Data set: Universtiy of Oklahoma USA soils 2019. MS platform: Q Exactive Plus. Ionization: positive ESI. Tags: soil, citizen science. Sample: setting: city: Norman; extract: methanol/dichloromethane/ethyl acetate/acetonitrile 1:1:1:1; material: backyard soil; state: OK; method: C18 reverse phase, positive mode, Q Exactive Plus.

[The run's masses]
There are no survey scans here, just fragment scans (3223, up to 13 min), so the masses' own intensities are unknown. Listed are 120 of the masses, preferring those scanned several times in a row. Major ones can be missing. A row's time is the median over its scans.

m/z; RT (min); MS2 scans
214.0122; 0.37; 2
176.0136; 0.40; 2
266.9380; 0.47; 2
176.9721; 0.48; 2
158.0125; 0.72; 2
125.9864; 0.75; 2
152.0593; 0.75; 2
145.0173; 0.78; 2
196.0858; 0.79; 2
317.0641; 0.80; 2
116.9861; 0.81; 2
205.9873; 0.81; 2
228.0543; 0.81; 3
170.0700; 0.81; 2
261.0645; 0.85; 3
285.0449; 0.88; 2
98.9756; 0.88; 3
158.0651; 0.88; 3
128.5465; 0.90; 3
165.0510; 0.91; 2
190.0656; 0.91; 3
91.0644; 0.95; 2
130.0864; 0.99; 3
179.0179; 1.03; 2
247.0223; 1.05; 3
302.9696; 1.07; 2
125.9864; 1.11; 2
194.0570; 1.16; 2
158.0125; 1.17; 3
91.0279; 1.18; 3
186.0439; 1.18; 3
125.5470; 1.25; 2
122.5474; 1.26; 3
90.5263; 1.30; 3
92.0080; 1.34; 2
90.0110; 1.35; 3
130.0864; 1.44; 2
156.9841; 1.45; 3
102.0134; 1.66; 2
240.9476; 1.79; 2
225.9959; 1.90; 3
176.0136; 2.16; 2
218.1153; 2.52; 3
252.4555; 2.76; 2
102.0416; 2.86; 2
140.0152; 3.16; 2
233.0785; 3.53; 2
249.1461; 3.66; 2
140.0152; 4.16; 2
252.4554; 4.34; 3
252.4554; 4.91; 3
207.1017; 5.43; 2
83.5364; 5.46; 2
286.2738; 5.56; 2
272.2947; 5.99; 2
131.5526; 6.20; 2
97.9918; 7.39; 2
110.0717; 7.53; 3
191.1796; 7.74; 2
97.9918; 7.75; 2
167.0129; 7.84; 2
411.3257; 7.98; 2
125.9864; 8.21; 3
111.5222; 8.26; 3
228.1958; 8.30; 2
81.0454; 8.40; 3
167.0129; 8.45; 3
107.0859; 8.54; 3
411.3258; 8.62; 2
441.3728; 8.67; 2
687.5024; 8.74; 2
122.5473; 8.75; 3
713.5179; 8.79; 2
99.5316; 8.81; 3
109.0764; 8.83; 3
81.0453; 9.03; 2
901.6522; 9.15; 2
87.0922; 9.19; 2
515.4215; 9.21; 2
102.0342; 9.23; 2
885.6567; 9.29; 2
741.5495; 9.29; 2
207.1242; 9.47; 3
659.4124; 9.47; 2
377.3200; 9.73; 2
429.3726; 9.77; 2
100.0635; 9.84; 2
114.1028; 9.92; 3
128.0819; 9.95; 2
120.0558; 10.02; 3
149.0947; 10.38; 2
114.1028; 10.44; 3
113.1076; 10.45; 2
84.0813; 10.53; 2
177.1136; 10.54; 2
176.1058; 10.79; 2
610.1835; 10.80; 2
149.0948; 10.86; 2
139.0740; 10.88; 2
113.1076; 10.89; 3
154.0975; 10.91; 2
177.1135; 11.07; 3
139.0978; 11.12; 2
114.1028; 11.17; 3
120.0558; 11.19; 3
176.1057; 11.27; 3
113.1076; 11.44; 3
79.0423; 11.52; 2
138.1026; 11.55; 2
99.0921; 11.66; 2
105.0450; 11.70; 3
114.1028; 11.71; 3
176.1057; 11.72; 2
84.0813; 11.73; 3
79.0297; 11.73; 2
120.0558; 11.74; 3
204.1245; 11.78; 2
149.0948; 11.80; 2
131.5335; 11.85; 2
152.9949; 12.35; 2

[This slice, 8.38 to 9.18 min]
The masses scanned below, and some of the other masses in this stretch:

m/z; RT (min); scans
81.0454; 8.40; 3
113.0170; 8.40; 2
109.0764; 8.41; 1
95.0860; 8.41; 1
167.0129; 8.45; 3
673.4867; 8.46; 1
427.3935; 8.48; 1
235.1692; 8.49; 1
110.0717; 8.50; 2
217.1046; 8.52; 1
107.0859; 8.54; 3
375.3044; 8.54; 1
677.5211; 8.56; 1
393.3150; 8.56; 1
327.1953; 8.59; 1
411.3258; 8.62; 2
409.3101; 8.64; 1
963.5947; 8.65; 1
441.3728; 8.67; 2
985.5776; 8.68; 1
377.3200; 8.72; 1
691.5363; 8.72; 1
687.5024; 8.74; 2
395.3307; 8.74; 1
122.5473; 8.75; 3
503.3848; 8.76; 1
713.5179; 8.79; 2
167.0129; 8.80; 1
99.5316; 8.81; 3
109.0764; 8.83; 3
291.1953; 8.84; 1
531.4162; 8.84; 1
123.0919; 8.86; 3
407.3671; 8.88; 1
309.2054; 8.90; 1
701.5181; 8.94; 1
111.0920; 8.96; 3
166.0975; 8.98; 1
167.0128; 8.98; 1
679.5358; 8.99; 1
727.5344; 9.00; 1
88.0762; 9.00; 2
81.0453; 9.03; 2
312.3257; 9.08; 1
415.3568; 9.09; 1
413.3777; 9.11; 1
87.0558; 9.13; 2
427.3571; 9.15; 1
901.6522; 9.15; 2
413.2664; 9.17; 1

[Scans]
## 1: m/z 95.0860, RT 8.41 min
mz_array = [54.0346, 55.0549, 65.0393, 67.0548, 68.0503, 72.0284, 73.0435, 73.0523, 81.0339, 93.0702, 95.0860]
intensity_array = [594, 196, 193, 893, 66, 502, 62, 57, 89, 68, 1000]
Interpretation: Best ion formula, uncertain: C7H11+.
Peak assignments: 95.0860 = precursor; 67.0548 = C5H7+; 65.0393 = C5H5+; 55.0549 = C4H7+

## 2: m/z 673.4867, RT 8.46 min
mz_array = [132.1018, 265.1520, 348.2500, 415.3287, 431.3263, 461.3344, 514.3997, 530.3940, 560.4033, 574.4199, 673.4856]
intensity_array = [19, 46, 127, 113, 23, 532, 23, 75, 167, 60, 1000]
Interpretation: Best ion formula, uncertain: C36H66N4NaO6+.
Peak assignments: 673.4856 = precursor; 574.4199 = C31H57N3NaO5+; 560.4033 = C30H55N3NaO5+; 530.3940 = C29H53N3NaO4+; 461.3344 = C22H45N4O6+; 431.3263 = C24H44N2NaO3+; 415.3287 = C21H43N4O4+; 348.2500 = C16H34N3O5+

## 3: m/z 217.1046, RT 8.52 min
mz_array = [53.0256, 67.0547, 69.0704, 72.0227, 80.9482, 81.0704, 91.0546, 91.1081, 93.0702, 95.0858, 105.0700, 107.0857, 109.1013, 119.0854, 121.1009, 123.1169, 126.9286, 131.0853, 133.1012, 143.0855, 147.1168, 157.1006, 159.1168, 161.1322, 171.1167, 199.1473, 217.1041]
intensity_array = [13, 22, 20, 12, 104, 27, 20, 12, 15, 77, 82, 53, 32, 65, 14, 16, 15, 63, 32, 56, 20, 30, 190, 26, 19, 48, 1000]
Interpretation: Low-mass fragments fit 171.1167 C13H15+, 159.1168 C12H15+, 143.0855 C11H11+, 133.1012 C10H13+, 131.0853 C10H11+, 119.0854 C9H11+, 107.0857 C8H11+, 105.0700 C8H9+, 93.0702 C7H9+, 91.0546 C7H7+, 81.0704 C6H9+, 67.0547 C5H7+. Formula: undetermined. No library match.

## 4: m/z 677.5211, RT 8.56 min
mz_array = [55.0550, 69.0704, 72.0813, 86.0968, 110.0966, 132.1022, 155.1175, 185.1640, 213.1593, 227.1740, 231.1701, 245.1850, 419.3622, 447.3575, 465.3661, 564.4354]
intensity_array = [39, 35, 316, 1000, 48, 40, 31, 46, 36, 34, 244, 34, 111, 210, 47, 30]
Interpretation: Low-mass fragments fit 86.0968 C5H12N+, 72.0813 C4H10N+. Commonly read as 86.0968 (leucine or isoleucine immonium), though other structures fit. Formula: undetermined. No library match.

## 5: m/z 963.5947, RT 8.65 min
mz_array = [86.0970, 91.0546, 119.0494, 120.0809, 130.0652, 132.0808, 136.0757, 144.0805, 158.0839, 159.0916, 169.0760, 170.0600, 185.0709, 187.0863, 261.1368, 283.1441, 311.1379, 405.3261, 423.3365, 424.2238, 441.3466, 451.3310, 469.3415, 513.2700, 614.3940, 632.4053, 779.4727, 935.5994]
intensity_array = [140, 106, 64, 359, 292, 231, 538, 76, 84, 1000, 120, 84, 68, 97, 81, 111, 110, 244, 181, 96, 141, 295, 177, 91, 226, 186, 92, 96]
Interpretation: Low-mass fragments fit 159.0916 C10H11N2+, 136.0757 C8H10NO+, 132.0808 C9H10N+, 130.0652 C9H8N+, 120.0809 C8H10N+, 91.0546 C7H7+, 86.0970 C5H12N+. Commonly read as 159.0916 (tryptophan immonium), 136.0757 (tyrosine immonium), 130.0652 (indole methylene), though other structures fit. Formula: undetermined. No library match.

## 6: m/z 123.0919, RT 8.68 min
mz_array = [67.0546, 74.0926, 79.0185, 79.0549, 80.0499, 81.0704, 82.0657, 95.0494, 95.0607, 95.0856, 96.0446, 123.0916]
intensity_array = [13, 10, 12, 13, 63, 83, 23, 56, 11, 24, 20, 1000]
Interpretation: Ion C7H11N2+, likely [M+H]+ of C7H10N2; structure open.
Possible structures for C7H10N2 [M+H]+ (probability): 2,3,5-Trimethylpyrazine, Cc1cnc(C)c(C)n1 (0.10); not listed (0.90)
Peak assignments: 123.0916 = precursor; 95.0607 = C5H7N2+; 82.0657 = C5H8N+; 81.0704 = C6H9+; 80.0499 = C5H6N+; 79.0549 = C6H7+; 67.0546 = C5H7+

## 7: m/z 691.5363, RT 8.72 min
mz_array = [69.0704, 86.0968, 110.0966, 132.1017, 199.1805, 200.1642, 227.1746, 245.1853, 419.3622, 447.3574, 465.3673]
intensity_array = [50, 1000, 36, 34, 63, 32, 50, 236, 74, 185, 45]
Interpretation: Best ion formula, uncertain: C39H71N4O6+.
Peak assignments: 199.1805 = C11H23N2O+; 86.0968 = C5H12N+; 69.0704 = C5H9+

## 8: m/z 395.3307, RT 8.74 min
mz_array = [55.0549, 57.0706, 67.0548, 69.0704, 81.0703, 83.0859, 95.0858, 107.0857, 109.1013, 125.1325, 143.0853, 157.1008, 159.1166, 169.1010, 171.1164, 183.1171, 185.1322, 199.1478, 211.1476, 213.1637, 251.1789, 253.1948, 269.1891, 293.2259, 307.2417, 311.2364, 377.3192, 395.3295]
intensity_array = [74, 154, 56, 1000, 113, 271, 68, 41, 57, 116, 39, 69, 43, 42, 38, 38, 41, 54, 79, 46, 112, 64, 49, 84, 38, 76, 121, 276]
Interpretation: Ion C28H43O+, likely [M+H]+ of C28H42O; structure open. Likely class: Steroids and steroid derivatives.
Possible structures (probability): CC(C)C(C)C=CC(C)C1CC=C2C3=C(CCC21C)C1(C)CCC(O)CC1=CC3 as [M+H]+ (0.34); Cerevisterol, CC(C)C(C)C=CC(C)C1CCC2C3=CC(O)C4(O)CC(O)CCC4(C)C3CCC21C as [M+H-2H2O]+ (0.14); not listed (0.52)
Peak assignments: 395.3295 = precursor; 253.1948 = C19H25+; 213.1637 = C16H21+; 199.1478 = C15H19+; 185.1322 = C14H17+; 169.1010 = C13H13+; 159.1166 = C12H15+; 157.1008 = C12H13+; 125.1325 = C9H17+; 109.1013 = C8H13+; 107.0857 = C8H11+; 95.0858 = C7H11+; 83.0859 = C6H11+; 81.0703 = C6H9+; 69.0704 = C5H9+; 67.0548 = C5H7+; 57.0706 = C4H9+; 55.0549 = C4H7+

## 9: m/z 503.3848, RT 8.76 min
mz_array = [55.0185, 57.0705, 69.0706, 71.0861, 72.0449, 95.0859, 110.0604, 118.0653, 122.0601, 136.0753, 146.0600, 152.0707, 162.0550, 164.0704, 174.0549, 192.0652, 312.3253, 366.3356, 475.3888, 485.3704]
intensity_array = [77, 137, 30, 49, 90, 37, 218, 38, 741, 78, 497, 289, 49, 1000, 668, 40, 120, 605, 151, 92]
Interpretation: Best ion formula, uncertain: C30H51N2O4+.
Peak assignments: 192.0652 = C10H10NO3+; 174.0549 = C10H8NO2+; 164.0704 = C9H10NO2+; 162.0550 = C9H8NO2+; 152.0707 = C8H10NO2+; 146.0600 = C9H8NO+; 136.0753 = C8H10NO+; 122.0601 = C7H8NO+; 110.0604 = C6H8NO+; 72.0449 = C3H6NO+; 71.0861 = C5H11+; 57.0705 = C4H9+; 55.0185 = C3H3O+

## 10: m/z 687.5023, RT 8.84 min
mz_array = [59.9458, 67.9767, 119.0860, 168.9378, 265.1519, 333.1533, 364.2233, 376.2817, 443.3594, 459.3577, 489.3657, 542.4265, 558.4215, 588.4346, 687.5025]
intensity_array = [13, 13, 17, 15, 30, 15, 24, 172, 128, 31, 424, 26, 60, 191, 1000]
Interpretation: Ion C37H68N4NaO6+, likely [M+Na]+ of C37H68N4O6; structure open.
Peak assignments: 687.5025 = precursor; 588.4346 = C32H59N3NaO5+; 443.3594 = C23H47N4O4+; 376.2817 = C18H38N3O5+; 364.2233 = C19H30N3O4+; 119.0860 = C9H11+

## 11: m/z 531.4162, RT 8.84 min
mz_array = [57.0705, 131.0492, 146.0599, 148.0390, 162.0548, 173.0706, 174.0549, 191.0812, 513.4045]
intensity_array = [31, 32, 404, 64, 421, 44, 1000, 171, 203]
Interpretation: Ion C32H55N2O4+, likely [M+H]+ of C32H54N2O4; structure open. Likely class: Indoles and derivatives.
Possible structures for C32H54N2O4 [M+H]+ (probability): CCCCCCCCCCCCCCCCCCCCCC(=O)NCCC1(O)C(=O)Nc2ccc(O)cc21 (in silico) (0.14); not listed (0.86)
Peak assignments: 513.4045 = C32H53N2O3+; 191.0812 = C10H11N2O2+; 174.0549 = C10H8NO2+; 173.0706 = C10H9N2O+; 162.0548 = C9H8NO2+; 148.0390 = C8H6NO2+; 146.0599 = C9H8NO+

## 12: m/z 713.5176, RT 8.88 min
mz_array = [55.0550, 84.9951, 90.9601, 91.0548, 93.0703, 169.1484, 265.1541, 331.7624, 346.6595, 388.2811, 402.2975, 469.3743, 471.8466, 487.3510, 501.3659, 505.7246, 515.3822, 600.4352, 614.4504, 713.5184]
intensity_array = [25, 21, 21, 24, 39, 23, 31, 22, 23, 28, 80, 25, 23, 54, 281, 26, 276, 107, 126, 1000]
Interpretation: Low-mass fragments fit 93.0703 C7H9+, 91.0548 C7H7+. Formula: undetermined. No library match.

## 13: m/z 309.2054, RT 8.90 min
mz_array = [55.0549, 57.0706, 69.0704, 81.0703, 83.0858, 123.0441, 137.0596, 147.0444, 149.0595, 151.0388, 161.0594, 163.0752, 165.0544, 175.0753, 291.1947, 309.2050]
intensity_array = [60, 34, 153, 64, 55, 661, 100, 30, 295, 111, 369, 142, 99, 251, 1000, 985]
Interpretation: The ion is C18H29O4+. Likely class: Benzene and substituted derivatives.
Peak assignments: 309.2050 = precursor; 165.0544 = C9H9O3+; 163.0752 = C10H11O2+; 161.0594 = C10H9O2+; 151.0388 = C8H7O3+; 149.0595 = C9H9O2+; 137.0596 = C8H9O2+; 123.0441 = C7H7O2+; 83.0858 = C6H11+; 81.0703 = C6H9+; 69.0704 = C5H9+; 55.0549 = C4H7+

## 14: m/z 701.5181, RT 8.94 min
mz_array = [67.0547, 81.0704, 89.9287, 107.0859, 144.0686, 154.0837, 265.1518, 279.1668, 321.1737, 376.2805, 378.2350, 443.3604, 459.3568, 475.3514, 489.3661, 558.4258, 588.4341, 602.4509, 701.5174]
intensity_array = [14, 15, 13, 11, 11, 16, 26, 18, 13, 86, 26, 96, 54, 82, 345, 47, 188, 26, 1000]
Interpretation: Best ion formula, uncertain: C38H70N4NaO6+.
Peak assignments: 701.5174 = precursor; 602.4509 = C33H61N3NaO5+; 588.4341 = C32H59N3NaO5+; 558.4258 = C31H57N3NaO4+; 459.3568 = C26H48N2NaO3+; 376.2805 = C18H38N3O5+; 279.1668 = C10H23N4O5+; 265.1518 = C9H21N4O5+; 154.0837 = C6H13NNaO2+; 81.0704 = C6H9+

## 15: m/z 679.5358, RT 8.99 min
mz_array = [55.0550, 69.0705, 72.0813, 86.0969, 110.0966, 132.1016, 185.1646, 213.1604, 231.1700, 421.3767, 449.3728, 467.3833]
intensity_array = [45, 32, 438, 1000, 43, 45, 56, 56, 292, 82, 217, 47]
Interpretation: Best ion formula, uncertain: C38H71N4O6+.
Peak assignments: 421.3767 = C21H49N4O4+; 231.1700 = C11H23N2O3+; 213.1604 = C11H21N2O2+; 185.1646 = C10H21N2O+; 132.1016 = C6H14NO2+; 110.0966 = C7H12N+; 86.0969 = C5H12N+; 72.0813 = C4H10N+; 55.0550 = C4H7+

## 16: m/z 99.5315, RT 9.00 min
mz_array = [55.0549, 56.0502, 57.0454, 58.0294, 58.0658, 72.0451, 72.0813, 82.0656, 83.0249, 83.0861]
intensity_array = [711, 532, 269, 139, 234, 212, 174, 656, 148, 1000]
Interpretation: Formula: undetermined. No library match.

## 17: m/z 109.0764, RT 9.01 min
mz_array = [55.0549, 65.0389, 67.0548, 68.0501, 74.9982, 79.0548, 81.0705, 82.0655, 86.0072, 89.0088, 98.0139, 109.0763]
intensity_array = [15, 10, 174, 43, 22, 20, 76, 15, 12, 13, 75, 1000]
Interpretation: Ion C6H9N2+, likely [M+H]+ of C6H8N2; structure open.
Possible structures for C6H8N2 [M+H]+ (probability): 2,6-dimethylpyrazine, Cc1cncc(C)n1 (0.40); 2,5-dimethylpyrazine, Cc1cnc(C)cn1 (0.06); 2,3-dimethylpyrazine, Cc1nccnc1C (0.04); 2,4-dimethylpyrimidine, Cc1ccnc(C)n1 (0.03); not listed (0.47)
Peak assignments: 109.0763 = precursor; 82.0655 = C5H8N+; 68.0501 = C4H6N+; 67.0548 = C5H7+; 65.0389 = C5H5+; 55.0549 = C4H7+

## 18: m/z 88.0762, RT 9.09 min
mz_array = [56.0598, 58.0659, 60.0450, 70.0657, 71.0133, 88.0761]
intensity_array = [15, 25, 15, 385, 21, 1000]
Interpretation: Mass differences fit H2O to 70.0657. Low-mass fragments fit 70.0657 C4H8N+. Commonly read as 70.0657 (proline immonium), though other structures fit. Formula: undetermined. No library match.

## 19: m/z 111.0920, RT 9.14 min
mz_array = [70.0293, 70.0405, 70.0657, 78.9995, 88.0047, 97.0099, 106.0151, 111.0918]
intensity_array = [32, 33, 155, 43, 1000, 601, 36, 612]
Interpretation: The ion is C6H11N2+. A better scan would help confirm this. Some main peaks are unassigned, so the spectrum may be mixed.

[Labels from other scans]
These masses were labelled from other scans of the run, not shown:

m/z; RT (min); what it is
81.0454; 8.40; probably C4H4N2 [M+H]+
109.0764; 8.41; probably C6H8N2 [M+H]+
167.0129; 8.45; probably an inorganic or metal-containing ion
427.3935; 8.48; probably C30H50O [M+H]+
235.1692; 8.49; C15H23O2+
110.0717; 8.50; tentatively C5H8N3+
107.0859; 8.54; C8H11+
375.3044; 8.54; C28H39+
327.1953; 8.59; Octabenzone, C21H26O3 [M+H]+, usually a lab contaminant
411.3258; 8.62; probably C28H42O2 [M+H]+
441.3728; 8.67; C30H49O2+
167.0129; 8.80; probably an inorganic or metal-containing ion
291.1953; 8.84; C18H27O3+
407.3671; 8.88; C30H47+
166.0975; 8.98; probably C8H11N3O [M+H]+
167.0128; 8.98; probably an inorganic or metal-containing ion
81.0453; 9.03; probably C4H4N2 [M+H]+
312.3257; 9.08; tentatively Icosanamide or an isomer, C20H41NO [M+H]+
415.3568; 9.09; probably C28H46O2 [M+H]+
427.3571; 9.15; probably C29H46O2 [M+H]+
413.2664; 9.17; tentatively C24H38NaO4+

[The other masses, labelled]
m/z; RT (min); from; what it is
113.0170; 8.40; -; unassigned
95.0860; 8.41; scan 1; tentatively C7H11+
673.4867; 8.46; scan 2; tentatively C36H66N4NaO6+
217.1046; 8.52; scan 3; unassigned
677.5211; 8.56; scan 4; unassigned
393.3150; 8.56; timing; probably [M+H-H2O]+ of the molecule that gives 411.3258 (C28H42O2)
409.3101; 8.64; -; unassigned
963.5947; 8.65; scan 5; unassigned
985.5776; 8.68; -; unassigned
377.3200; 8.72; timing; probably [M+H-H2O]+ of the molecule that gives 395.3307 (C28H42O)
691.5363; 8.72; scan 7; tentatively C39H71N4O6+
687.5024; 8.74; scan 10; probably C37H68N4O6 [M+Na]+
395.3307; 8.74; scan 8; probably C28H42O [M+H]+
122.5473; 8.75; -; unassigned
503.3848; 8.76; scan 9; tentatively C30H51N2O4+
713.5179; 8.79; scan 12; unassigned
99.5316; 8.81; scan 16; unassigned
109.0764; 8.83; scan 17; probably C6H8N2 [M+H]+
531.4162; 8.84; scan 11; probably C32H54N2O4 [M+H]+
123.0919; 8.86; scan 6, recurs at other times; probably C7H10N2 [M+H]+ (perhaps background, or a peak's tail)
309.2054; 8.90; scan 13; C18H29O4+
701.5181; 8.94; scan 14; tentatively C38H70N4NaO6+
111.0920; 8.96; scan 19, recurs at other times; probably C6H11N2+ (the spectrum may be mixed) (perhaps background, or a peak's tail)
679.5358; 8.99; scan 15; tentatively C38H71N4O6+
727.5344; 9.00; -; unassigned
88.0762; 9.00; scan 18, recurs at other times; unassigned (perhaps background, or a peak's tail)
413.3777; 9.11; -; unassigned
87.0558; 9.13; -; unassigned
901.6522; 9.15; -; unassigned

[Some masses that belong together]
- At 8.62 min, 2 masses probably come from one molecule, C28H42O2: 411.3258 [M+H]+ and 393.3150 [M+H-H2O]+.
- At 8.74 min, 2 masses probably come from one molecule, C28H42O: 395.3307 [M+H]+ and 377.3200 [M+H-H2O]+.